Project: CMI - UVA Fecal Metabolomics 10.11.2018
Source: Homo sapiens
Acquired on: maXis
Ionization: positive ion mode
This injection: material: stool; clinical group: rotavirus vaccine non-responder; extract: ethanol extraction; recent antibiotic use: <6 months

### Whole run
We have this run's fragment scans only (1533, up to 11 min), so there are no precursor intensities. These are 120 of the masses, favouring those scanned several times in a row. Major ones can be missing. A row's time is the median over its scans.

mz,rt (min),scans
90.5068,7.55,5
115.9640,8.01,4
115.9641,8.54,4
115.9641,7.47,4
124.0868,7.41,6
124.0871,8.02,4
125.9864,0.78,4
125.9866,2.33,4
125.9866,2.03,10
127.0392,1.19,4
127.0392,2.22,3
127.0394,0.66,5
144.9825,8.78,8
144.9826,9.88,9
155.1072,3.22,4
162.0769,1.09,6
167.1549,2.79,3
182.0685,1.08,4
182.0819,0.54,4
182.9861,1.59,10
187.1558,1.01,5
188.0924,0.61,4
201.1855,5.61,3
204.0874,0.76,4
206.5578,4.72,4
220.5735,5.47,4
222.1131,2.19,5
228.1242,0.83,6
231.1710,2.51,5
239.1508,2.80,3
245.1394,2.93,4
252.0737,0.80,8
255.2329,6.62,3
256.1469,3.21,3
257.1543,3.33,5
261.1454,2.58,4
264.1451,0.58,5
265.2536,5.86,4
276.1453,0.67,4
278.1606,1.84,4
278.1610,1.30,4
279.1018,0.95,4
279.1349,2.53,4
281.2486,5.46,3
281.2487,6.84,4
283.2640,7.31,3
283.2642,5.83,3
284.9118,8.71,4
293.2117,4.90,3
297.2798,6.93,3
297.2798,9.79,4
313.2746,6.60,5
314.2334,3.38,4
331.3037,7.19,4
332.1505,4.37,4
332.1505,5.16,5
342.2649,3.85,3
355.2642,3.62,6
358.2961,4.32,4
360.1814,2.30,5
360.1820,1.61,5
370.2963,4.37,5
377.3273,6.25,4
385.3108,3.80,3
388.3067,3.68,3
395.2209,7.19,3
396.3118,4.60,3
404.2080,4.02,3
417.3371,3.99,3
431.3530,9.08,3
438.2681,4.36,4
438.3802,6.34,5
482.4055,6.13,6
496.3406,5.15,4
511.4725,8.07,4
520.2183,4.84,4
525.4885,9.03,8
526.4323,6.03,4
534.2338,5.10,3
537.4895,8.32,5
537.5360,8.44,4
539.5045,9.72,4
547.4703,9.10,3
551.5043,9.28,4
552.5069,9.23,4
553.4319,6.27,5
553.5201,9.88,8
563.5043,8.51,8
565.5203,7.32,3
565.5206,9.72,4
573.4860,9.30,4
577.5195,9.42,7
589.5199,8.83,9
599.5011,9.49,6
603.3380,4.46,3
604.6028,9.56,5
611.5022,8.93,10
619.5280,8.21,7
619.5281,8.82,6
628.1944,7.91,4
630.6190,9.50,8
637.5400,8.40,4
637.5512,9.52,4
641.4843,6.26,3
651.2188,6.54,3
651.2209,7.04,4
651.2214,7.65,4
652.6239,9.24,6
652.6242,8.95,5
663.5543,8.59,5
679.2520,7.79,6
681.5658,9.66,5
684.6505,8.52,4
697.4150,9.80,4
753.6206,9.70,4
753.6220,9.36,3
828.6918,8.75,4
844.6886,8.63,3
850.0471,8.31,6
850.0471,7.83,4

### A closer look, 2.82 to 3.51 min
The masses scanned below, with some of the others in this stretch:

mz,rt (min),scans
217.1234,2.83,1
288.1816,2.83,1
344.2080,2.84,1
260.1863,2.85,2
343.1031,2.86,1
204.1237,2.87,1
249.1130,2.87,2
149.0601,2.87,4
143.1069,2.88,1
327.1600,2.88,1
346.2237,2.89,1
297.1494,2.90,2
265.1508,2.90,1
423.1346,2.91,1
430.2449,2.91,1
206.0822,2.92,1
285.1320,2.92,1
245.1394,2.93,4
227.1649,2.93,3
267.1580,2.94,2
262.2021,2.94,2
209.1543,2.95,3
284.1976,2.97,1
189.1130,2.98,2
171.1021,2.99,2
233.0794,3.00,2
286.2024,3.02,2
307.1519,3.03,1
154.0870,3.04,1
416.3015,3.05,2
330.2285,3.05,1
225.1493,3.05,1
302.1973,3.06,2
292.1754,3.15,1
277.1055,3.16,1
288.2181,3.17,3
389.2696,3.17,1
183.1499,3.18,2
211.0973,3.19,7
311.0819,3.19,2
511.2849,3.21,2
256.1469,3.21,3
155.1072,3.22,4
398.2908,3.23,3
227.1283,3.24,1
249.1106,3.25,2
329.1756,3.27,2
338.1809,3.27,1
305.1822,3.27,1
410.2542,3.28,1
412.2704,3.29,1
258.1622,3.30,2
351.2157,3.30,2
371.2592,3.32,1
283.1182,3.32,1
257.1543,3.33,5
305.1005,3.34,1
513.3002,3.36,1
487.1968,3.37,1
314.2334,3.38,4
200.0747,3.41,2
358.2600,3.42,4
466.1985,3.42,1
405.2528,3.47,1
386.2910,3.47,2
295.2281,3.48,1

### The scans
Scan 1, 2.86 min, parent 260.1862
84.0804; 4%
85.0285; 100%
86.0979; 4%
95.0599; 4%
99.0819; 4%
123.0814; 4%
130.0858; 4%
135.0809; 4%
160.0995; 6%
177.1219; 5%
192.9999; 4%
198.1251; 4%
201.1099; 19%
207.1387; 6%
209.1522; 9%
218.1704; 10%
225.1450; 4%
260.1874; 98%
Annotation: Ion formula C13H26NO4+; adduct and structure open.
Fragment ions:
260.1874 precursor
207.1387 C13H19O2+
135.0809 C9H11O+
130.0858 C6H12NO2+
123.0814 C8H11O+
85.0285 C4H5O2+

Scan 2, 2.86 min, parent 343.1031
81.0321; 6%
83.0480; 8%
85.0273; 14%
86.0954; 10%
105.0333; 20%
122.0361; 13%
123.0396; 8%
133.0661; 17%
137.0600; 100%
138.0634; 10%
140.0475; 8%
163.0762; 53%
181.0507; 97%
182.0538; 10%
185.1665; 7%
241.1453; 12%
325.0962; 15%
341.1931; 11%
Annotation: Tentatively COc1cc(C(=O)OCC2OC(O)C(O)C(O)C2O)cc(OC)c1O or a related isomer (C15H20O10, [M+H-H2O]+). A better scan would help confirm this.
Fragment ions:
181.0507 C9H9O4+
163.0762 C10H11O2+
137.0600 C8H9O2+
122.0361 C7H6O2+•
105.0333 C7H5O+
Structure candidates for C15H20O10 [M+H-H2O]+, most likely first:
0.24 COc1cc(C(=O)OCC2OC(O)C(O)C(O)C2O)cc(OC)c1O
0.07 Benzoic acid + 1O, 2MeO, O-Hex, COc1cc(C(=O)OC2OC(CO)C(O)C(O)C2O)cc(OC)c1O
0.04 COc1cc(C(=O)OC2C(O)OC(CO)C(O)C2O)cc(OC)c1O
0.03 COc1cc(C(=O)OC2C(O)C(O)OC(CO)C2O)cc(OC)c1O (in silico)
0.62 something else

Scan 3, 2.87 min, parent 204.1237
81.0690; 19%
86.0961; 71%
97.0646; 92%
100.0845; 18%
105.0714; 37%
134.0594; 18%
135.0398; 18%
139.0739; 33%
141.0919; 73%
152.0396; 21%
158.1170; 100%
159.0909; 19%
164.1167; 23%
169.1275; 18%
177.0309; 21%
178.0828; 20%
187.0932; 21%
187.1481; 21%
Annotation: Ion formula C9H18NO4+; adduct and structure open.

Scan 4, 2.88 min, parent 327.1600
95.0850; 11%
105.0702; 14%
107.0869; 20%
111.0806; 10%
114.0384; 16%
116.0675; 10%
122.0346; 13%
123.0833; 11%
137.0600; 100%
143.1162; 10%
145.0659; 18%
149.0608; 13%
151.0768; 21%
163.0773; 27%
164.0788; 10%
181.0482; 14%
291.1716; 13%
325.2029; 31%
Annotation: Ion formula C20H23O4+; adduct and structure open.

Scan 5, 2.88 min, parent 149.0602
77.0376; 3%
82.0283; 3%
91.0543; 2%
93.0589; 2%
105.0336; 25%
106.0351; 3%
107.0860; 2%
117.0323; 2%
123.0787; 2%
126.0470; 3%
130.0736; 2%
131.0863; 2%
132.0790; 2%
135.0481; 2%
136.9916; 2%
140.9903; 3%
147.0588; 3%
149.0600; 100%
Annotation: C9H9O2+; most likely C9H8O2 as [M+H]+. No structure assigned.
Fragment ions:
149.0600 precursor
105.0336 C7H5O+
91.0543 C7H7+
Structure candidates for C9H8O2 [M+H]+, most likely first:
0.09 2,4-benzodioxepine, C1=c2ccccc2=COCO1
0.09 Vinyl benzoate, C=COC(=O)c1ccccc1
0.82 something else

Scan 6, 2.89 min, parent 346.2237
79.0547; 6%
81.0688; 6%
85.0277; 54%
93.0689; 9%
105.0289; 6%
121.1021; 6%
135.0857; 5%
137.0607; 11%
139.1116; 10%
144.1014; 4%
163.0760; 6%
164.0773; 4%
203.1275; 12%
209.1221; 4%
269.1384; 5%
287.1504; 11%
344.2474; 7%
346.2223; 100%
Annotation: CAR 10:1;O2, C17H31NO6, [M+H]+; acylcarnitine by its class-specific fragments.
Fragment ions:
346.2223 precursor
287.1504 C14H23O6+
269.1384 C14H21O5+
203.1275 C10H19O4+
163.0760 C10H11O2+
144.1014 C7H14NO2+
139.1116 C9H15O+
137.0607 C8H9O2+
121.1021 C9H13+
85.0277 C4H5O2+
79.0547 C6H7+

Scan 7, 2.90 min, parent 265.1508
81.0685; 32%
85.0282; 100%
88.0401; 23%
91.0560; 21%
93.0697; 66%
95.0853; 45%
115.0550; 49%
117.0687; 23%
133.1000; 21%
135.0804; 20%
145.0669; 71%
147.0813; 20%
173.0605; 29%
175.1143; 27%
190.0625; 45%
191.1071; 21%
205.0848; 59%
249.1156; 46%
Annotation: Small ions: 95.0853 C7H11+, 93.0697 C7H9+, 88.0401 C3H6NO2+, 85.0282 C4H5O2+.

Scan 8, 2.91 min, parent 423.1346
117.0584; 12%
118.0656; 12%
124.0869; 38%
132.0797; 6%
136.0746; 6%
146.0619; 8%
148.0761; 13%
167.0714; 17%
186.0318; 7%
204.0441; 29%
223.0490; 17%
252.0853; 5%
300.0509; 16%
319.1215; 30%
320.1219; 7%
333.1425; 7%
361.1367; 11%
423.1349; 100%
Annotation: C18H23N4O6S+; most likely C18H22N4O6S as [M+H]+. No structure assigned. Class: Benzene and substituted derivatives. A better scan would help confirm this.
Fragment ions:
423.1349 precursor
300.0509 C15H10NO6+
252.0853 C16H14NS+
223.0490 C5H11N4O4S+
167.0714 C9H11O3+
148.0761 C9H10NO+
136.0746 C6H8N4+•
124.0869 C6H10N3+
118.0656 C8H8N+
117.0584 C8H7N+•

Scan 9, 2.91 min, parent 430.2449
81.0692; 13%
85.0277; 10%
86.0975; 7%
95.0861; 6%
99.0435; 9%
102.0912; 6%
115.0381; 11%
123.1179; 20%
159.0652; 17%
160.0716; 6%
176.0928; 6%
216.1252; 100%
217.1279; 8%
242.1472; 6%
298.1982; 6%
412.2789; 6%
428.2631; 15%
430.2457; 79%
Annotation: Tentative composition C21H36NO8+. This spectrum alone may not be enough to confirm it.

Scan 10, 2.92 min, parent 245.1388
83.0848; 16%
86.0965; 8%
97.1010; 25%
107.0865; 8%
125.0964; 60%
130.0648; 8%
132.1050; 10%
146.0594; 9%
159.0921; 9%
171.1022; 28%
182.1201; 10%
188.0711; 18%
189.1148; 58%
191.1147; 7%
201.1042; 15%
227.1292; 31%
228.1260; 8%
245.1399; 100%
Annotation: Neutral losses: H2O to 227.1292, C6H10O5 to 83.0848. Small ions: 171.1022 C9H15O3+, 159.0921 C10H11N2+, 130.0648 C9H8N+, 125.0964 C8H13O+, 107.0865 C8H11+, 97.1010 C7H13+, 86.0965 C5H12N+.

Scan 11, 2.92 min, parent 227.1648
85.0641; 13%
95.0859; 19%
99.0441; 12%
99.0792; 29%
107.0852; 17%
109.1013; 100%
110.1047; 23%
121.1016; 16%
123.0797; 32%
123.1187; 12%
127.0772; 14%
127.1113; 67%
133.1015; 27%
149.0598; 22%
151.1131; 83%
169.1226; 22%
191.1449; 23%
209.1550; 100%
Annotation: C13H23O3+; most likely C13H22O3 as [M+H]+. No structure assigned.
Fragment ions:
209.1550 C13H21O2+
169.1226 C10H17O2+
133.1015 C10H13+
127.1113 C8H15O+
123.0797 C8H11O+
121.1016 C9H13+
109.1013 C8H13+
107.0852 C8H11+
99.0441 C5H7O2+
95.0859 C7H11+
85.0641 C5H9O+
Structure candidates for C13H22O3 [M+H]+, most likely first:
0.19 6,6-dimethyl-2,5,10-undecanetrione, CC(=O)CCCC(C)(C)C(=O)CCC(C)=O
0.81 something else

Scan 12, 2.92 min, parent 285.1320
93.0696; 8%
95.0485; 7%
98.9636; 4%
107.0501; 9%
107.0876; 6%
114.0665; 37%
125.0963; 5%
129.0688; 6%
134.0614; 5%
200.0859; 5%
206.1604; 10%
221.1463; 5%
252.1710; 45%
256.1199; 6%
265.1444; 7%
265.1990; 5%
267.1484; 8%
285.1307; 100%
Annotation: Ion formula C12H22NaO6+; adduct and structure open. This ion alone may not settle the call.

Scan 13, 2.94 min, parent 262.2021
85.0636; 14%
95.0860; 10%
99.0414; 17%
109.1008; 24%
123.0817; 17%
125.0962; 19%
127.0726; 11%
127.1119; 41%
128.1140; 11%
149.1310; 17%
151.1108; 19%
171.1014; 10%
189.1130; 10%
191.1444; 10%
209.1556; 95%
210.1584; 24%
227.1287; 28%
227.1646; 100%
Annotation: Tentative composition C13H28NO4+. A better scan would help confirm this.

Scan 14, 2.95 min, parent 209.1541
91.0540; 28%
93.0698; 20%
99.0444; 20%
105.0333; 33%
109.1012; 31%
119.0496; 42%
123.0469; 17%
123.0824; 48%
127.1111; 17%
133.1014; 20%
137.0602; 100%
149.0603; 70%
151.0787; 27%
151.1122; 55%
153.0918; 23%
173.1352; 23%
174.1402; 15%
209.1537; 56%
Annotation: Appears at about the same time as scan 11, and the two masses fit one molecule, C13H22O3, as [M+H]+ there and [M+H-H2O]+ here. The ion is then C13H21O2+.
Fragment ions:
209.1537 precursor
174.1402 C13H18+•
153.0918 C9H13O2+
151.1122 C10H15O+
137.0602 C8H9O2+
133.1014 C10H13+
127.1111 C8H15O+
109.1012 C8H13+
105.0333 C7H5O+
99.0444 C5H7O2+
93.0698 C7H9+
91.0540 C7H7+
Structure candidates for C13H20O2 [M+H]+, most likely first:
0.34 CC(=O)C=CC12OC1(C)CCCC2(C)C
0.07 hydroxy-beta-ionone, CC(=O)C=CC1=C(C)CC(O)CC1(C)C
0.05 Nectriatone C, CC(=O)C=CC1(C)C(C)CCC(=O)C1C
0.54 something else

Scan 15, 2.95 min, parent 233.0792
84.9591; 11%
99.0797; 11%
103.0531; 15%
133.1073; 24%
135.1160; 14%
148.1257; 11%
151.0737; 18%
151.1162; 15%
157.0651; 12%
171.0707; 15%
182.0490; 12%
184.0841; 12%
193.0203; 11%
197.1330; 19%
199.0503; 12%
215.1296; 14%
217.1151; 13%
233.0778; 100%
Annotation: Tentative composition C11H14NaO4+. A better scan would help confirm this. Much of the strong signal is not assigned to this ion.

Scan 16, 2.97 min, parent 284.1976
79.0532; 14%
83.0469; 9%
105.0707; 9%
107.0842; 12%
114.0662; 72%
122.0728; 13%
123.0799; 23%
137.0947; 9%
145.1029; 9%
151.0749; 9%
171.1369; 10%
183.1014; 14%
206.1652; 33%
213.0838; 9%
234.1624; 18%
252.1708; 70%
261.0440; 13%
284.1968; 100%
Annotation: C14H26N3O3+; most likely C14H25N3O3 as [M+H]+. No structure assigned. A better scan would help confirm this.
Fragment ions:
284.1968 precursor
252.1708 C13H22N3O2+
206.1652 C12H20N3+
183.1014 C10H15O3+
151.0749 C9H11O2+
137.0947 C7H11N3+•
123.0799 C8H11O+
122.0728 C8H10O+•
114.0662 C4H8N3O+
105.0707 C8H9+

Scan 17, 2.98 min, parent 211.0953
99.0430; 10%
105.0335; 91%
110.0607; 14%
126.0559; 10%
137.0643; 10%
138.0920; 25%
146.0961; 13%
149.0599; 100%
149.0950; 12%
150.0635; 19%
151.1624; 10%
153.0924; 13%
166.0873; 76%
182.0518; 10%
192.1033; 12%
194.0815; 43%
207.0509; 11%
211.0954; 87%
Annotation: Tentative composition C9H16NaO4+. A better scan would help confirm this.

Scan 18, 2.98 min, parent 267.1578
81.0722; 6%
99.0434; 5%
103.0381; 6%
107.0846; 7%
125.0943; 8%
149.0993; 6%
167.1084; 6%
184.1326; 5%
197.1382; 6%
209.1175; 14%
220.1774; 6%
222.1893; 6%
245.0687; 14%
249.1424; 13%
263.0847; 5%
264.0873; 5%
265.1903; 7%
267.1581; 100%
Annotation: Not annotated.

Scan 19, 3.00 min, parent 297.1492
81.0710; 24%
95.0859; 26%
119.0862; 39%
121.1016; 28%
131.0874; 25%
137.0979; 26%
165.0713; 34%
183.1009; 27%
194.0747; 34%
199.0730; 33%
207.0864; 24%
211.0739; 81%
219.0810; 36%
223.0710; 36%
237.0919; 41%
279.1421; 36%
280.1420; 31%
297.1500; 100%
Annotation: Tentative composition C19H21O3+.

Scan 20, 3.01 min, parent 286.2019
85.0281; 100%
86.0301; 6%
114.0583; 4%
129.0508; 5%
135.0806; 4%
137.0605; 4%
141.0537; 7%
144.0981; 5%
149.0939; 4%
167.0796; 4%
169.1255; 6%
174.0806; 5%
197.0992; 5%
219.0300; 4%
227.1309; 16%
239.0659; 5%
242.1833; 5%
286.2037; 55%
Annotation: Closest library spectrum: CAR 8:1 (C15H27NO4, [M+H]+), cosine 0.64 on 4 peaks; too weak to name it. Ranked ion formulas (unconfirmed): C15H28NO4+ 0.11. Small ions: 85.0281 C4H5O2+.

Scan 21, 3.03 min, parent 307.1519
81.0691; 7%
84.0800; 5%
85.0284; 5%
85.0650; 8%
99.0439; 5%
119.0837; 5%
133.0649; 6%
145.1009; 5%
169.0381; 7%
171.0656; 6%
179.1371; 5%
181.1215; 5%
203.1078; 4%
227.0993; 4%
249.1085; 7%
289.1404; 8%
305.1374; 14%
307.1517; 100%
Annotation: Neutral losses: H2O to 289.1404. Small ions: 145.1009 C11H13+, 85.0650 C5H9O+, 85.0284 C4H5O2+.

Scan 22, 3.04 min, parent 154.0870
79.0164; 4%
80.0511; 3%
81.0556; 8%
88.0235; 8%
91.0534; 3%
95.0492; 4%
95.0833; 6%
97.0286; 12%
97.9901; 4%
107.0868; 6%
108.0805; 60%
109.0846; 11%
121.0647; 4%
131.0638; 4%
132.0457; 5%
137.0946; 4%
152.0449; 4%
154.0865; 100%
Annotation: C8H12NO2+; most likely C8H11NO2 as [M+H]+. No structure assigned.
Fragment ions:
154.0865 precursor
108.0805 C7H10N+
97.0286 C5H5O2+
95.0492 C6H7O+
91.0534 C7H7+

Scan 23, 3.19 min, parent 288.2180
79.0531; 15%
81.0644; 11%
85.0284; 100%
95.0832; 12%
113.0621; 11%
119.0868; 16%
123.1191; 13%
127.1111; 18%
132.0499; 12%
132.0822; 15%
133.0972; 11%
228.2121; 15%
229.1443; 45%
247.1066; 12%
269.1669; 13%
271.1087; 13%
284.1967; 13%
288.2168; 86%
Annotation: Ion formula C15H30NO4+; adduct and structure open.

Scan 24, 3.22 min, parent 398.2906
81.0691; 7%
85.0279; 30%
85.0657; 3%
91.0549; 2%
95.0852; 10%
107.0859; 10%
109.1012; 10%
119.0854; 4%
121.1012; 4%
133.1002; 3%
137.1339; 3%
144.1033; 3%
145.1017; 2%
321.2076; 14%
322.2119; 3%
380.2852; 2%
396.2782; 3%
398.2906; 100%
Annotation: CAR 15:2;O, C22H39NO5, [M+H]+; acylcarnitine by its class-specific fragments.
Fragment ions:
398.2906 precursor
321.2076 C19H29O4+
145.1017 C11H13+
121.1012 C9H13+
119.0854 C9H11+
109.1012 C8H13+
107.0859 C8H11+
95.0852 C7H11+
91.0549 C7H7+
85.0657 C5H9O+
85.0279 C4H5O2+
81.0691 C6H9+

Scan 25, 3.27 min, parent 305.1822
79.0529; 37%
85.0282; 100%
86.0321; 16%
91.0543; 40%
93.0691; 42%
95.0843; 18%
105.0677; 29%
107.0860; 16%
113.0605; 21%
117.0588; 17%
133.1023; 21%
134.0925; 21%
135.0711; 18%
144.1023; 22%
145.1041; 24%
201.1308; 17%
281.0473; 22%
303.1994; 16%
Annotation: Small ions: 144.1023 C7H14NO2+, 107.0860 C8H11+, 91.0543 C7H7+, 85.0282 C4H5O2+. Commonly read as 91.0543 (benzyl or tropylium), though other structures fit.

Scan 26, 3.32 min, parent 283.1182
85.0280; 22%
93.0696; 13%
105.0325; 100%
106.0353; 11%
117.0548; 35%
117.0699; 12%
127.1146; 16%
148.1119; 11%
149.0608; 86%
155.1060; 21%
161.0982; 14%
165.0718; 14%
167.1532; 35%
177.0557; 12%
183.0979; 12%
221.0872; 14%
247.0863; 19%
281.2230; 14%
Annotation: Tentative composition C14H19O6+.

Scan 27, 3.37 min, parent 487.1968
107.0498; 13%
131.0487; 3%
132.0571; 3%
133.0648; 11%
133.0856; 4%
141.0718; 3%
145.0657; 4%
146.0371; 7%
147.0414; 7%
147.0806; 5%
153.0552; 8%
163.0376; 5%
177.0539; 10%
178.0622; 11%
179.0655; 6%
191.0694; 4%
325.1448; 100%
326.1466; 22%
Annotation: Neutral losses: C6H10O5 to 325.1448. Small ions: 153.0552 C8H9O3+, 107.0498 C7H7O+.

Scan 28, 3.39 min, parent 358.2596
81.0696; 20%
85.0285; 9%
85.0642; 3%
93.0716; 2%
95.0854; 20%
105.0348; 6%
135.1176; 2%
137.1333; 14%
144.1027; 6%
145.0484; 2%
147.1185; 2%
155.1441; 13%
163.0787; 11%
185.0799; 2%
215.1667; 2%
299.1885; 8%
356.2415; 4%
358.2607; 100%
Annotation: Fragments are those of a acylcarnitine. Mass fits CAR 12:1;O, C19H35NO5, as [M+H]+.
Fragment ions:
358.2607 precursor
155.1441 C10H19O+
144.1027 C7H14NO2+
137.1333 C10H17+
135.1176 C10H15+
95.0854 C7H11+
85.0642 C5H9O+
85.0285 C4H5O2+
81.0696 C6H9+

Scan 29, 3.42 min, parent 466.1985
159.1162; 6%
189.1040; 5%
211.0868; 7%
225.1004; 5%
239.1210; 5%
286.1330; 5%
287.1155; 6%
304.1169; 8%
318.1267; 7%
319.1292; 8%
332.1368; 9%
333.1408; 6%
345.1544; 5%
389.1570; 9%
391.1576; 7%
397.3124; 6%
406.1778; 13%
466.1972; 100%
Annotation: Tentative composition C25H28N3O6+.
Fragment ions:
466.1972 precursor
406.1778 C23H24N3O4+
389.1570 C19H23N3O6+•
333.1408 C24H17N2+
332.1368 C17H20N2O5+•
319.1292 C16H19N2O5+
318.1267 C24H16N+
287.1155 C16H17NO4+•
286.1330 C19H16N3+
225.1004 C11H15NO4+•
211.0868 C13H11N2O+
159.1162 C12H15+
Structure candidates for C25H27N3O6 [M+H]+, most likely first:
0.32 Uroerythrin, C=CC1=C(C)C(=O)N=C1C=c1[nH]c(=Cc2[nH]c(O)c(C)c2CCC(=O)O)c(CCC(=O)O)c1C
0.08 C=CC1=C(C)C(C=c2[nH]c(=Cc3[nH]c(O)c(C)c3CCC(=O)O)c(CCC(=O)O)c2C)=NC1=O
0.08 C=CC1=C(C)C(=Cc2[nH]c(C=C3NC(=O)C(C)=C3CCC(=O)O)c(CCC(=O)O)c2C)NC1=O
0.07 C=CC1=C(C)C(=O)NC1=Cc1[nH]c(C=C2NC(=O)C(C)=C2CCC(=O)O)c(CCC(=O)O)c1C
0.45 something else

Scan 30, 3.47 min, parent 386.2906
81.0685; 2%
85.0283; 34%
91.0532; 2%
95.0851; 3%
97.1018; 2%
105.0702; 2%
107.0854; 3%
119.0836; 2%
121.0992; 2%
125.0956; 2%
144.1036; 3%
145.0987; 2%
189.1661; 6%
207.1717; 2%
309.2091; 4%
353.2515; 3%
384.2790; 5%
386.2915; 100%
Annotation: Lipid: CAR 14:1;O (C21H39NO5, [M+H]+).
Fragment ions:
386.2915 precursor
125.0956 C8H13O+
107.0854 C8H11+
105.0702 C8H9+
97.1018 C7H13+
95.0851 C7H11+
85.0283 C4H5O2+

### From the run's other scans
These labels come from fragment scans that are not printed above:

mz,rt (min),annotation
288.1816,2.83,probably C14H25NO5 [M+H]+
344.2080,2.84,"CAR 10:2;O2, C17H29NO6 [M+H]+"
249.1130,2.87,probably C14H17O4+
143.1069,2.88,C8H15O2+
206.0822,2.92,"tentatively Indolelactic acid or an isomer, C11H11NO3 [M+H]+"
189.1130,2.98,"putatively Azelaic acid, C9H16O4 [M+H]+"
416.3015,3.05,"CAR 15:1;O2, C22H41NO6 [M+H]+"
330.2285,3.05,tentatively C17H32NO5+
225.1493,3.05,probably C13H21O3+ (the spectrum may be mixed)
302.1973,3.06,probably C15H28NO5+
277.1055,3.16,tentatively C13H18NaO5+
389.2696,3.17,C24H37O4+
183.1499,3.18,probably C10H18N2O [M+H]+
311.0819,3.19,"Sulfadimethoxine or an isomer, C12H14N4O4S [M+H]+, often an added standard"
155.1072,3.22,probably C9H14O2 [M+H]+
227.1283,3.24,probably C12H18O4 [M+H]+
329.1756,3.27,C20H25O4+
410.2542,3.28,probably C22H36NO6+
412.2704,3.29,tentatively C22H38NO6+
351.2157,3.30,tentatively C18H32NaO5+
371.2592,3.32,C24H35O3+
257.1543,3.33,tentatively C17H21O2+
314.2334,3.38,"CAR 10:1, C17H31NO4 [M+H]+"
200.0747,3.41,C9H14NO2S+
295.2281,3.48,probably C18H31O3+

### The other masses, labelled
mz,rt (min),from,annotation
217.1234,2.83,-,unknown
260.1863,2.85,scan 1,C13H26NO4+
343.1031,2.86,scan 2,"tentatively COc1cc(C(=O)OCC2OC(O)C(O)C(O)C2O)cc(OC)c1O or an isomer, C15H20O10 [M+H-H2O]+"
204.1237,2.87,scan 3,probably C9H18NO4+
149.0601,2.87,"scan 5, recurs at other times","probably C9H8O2 [M+H]+ (perhaps background, or a peak's tail)"
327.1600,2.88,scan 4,probably C20H23O4+
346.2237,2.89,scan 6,"CAR 10:1;O2, C17H31NO6 [M+H]+"
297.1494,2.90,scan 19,tentatively C19H21O3+
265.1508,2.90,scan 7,unknown
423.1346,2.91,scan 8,probably C18H22N4O6S [M+H]+
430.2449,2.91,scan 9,tentatively C21H36NO8+
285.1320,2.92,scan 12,probably C12H22NaO6+
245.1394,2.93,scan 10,unknown
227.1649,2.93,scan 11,probably C13H22O3 [M+H]+
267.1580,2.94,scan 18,unknown
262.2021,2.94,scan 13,tentatively C13H28NO4+
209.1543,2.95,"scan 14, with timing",probably [M+H-H2O]+ of the molecule that gives 227.1649 (C13H22O3)
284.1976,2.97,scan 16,probably C14H25N3O3 [M+H]+
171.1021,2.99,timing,probably [M+H-H2O]+ of the molecule that gives 189.1130 (putatively Azelaic acid)
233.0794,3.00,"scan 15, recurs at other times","tentatively C11H14NaO4+ (the spectrum may be mixed) (perhaps background, or a peak's tail)"
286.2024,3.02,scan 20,unknown
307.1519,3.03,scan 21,unknown
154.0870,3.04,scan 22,probably C8H11NO2 [M+H]+
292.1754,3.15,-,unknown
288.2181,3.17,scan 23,probably C15H30NO4+
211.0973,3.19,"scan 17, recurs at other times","tentatively C9H16NaO4+ (perhaps background, or a peak's tail)"
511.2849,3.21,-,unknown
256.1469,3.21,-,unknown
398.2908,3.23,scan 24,"CAR 15:2;O, C22H39NO5 [M+H]+"
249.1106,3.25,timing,probably [M+Na]+ of the molecule that gives 227.1283 (C12H18O4)
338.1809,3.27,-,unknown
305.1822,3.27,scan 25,unknown
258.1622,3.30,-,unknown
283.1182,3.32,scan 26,tentatively C14H19O6+
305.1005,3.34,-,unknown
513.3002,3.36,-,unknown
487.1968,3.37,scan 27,unknown
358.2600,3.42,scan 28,"CAR 12:1;O, C19H35NO5 [M+H]+"
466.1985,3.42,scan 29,tentatively C25H28N3O6+
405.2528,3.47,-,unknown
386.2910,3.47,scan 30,"CAR 14:1;O, C21H39NO5 [M+H]+"

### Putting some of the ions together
- At 2.93 min, 2 masses probably come from one molecule, C13H22O3: 227.1649 [M+H]+ and 209.1543 [M+H-H2O]+.
- At 2.98 min, 2 masses probably come from one molecule, putatively Azelaic acid (C9H16O4): 189.1130 [M+H]+ and 171.1021 [M+H-H2O]+.
- At 3.24 min, 2 masses probably come from one molecule, C12H18O4: 227.1283 [M+H]+ and 249.1106 [M+Na]+.